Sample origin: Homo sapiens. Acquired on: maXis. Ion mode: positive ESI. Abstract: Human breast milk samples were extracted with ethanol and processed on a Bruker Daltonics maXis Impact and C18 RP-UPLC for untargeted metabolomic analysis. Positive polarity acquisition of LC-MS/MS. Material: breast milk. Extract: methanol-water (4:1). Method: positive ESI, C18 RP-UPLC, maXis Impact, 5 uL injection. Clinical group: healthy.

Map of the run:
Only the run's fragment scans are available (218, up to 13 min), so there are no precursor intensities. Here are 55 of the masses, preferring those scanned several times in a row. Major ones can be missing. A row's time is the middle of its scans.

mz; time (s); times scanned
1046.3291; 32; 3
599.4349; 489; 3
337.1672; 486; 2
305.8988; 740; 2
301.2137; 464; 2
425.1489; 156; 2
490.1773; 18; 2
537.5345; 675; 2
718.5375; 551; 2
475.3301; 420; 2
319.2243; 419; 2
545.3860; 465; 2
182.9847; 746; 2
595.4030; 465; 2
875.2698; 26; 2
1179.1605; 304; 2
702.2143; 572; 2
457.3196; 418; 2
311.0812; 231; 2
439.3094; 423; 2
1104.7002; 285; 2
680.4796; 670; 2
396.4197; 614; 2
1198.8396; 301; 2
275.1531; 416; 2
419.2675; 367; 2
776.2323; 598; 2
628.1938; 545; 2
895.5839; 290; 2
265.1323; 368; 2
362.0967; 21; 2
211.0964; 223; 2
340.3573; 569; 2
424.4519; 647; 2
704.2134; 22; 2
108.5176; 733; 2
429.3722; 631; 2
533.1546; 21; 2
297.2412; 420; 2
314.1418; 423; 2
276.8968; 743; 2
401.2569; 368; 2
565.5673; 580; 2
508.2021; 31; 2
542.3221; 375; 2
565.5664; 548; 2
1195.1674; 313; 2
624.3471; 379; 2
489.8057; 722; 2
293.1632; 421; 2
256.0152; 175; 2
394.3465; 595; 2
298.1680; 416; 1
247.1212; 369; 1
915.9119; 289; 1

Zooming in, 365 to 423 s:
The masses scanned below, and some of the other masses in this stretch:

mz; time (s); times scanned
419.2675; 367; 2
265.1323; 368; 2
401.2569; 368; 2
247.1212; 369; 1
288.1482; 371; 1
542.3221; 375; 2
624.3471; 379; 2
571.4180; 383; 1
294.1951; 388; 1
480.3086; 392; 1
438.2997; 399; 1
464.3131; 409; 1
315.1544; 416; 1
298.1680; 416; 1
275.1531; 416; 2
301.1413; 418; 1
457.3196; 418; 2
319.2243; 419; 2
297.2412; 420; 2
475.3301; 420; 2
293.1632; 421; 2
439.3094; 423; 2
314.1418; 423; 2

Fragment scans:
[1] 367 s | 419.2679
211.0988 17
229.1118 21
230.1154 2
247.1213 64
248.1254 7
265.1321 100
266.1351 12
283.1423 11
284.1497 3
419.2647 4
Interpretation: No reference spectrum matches. Ranked ion formulas (unconfirmed): C19H39N4O4S+ 0.27.

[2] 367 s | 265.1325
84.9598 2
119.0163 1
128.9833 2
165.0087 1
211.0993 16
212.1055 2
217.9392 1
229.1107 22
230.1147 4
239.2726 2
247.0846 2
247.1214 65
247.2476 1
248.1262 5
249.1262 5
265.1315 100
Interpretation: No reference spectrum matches. Formula: undetermined. Mass differences fit H2O to 247.1214, 2 H2O to 229.1107.

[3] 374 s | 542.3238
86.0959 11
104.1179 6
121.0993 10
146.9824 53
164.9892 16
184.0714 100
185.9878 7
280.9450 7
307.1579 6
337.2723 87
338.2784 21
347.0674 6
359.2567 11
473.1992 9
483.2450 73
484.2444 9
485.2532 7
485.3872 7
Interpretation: Best ion formula, uncertain: C26H50NNaO7P+.
Peaks:
  86.0959: C5H12N+
  146.9824: C2H5NaO4P+
  484.2444: C22H40NNaO7P+ (loss of C4H10)

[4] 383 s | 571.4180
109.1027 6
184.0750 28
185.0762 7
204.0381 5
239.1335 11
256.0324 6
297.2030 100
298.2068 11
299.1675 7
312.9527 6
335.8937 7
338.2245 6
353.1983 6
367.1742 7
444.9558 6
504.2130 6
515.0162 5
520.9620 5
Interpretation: Composition C30H60NaO8+; not identified further. A better scan would help confirm this.
Peaks:
  297.2030: C15H30NaO4+

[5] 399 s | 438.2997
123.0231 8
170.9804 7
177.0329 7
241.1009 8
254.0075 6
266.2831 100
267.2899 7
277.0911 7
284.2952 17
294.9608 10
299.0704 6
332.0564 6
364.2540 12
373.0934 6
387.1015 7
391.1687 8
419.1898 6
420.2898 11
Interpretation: Tentatively the lipid LPE O-16:1 (C21H44NO6P, [M+H]+). A better scan would help confirm this.
Peaks:
  266.2831: C18H36N+ (loss of C3H9O6P)
  284.2952: C18H38NO+ (loss of C3H7O5P)

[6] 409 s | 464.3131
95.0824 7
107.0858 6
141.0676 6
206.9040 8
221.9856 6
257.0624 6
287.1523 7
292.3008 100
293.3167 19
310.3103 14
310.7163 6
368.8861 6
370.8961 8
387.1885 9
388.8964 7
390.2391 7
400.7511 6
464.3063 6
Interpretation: C23H47NO6P+; most likely C23H46NO6P as [M+H]+. No structure assigned.
Peaks:
  107.0858: C8H11+
  141.0676: C4H14O3P+
  292.3008: C20H38N+ (loss of C3H9O6P)
  310.3103: C20H40NO+ (loss of C3H7O5P)
  390.2391: C19H37NO5P+ (loss of C4H10O)

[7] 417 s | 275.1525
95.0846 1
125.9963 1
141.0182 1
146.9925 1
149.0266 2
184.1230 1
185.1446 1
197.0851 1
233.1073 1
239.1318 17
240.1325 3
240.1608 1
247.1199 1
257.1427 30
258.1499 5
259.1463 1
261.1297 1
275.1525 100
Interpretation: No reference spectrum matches. Formula: undetermined. Mass differences fit H2O to 257.1427, 2 H2O to 239.1318.

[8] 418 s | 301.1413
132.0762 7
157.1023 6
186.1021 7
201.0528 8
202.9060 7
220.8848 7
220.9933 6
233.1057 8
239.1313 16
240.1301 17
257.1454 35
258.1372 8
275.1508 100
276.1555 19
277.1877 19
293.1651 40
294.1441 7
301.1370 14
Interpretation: Composition C16H22NaO4+; not identified further. This ion alone may not settle the call. Some main peaks are unassigned, so the spectrum may be mixed.

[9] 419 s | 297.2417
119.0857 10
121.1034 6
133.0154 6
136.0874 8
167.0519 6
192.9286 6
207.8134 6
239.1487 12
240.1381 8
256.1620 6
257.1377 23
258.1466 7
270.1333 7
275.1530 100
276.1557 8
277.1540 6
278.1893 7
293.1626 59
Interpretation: Composition C18H33O3+; not identified further. A better scan would help confirm this. Some main peaks are unassigned, so the spectrum may be mixed.

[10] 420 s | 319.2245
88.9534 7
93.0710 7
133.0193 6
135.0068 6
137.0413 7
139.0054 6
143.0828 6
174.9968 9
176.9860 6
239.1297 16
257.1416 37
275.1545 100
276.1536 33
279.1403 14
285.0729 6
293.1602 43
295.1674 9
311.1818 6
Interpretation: Composition C18H32NaO3+; not identified further. This ion alone may not settle the call. Some main peaks are unassigned, so the spectrum may be mixed.

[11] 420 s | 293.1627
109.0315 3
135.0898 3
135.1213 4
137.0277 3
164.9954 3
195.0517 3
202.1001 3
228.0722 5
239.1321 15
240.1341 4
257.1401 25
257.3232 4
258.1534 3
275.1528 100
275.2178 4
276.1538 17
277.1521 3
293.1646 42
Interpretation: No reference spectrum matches. Ranked ion formulas (unconfirmed): C13H26ClN2O3+ 0.15. Mass differences fit H2O to 275.1528, 3 H2O to 239.1321.

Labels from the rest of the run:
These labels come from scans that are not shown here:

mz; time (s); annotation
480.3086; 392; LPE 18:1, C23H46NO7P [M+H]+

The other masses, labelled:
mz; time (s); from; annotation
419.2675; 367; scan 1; unlabelled
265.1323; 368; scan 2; unlabelled
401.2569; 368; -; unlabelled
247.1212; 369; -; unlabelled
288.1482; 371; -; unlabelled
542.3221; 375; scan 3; tentatively C26H50NNaO7P+
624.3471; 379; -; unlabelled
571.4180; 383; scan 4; probably C30H60NaO8+
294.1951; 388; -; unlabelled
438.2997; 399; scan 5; tentatively LPE O-16:1, C21H44NO6P [M+H]+
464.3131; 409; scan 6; probably C23H46NO6P [M+H]+
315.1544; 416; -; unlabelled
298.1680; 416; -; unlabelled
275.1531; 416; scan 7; unlabelled
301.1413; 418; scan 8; probably C16H22NaO4+ (the spectrum may be mixed)
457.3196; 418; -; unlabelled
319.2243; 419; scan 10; probably C18H32NaO3+ (the spectrum may be mixed)
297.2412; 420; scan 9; probably C18H33O3+ (the spectrum may be mixed)
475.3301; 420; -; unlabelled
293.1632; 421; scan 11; unlabelled
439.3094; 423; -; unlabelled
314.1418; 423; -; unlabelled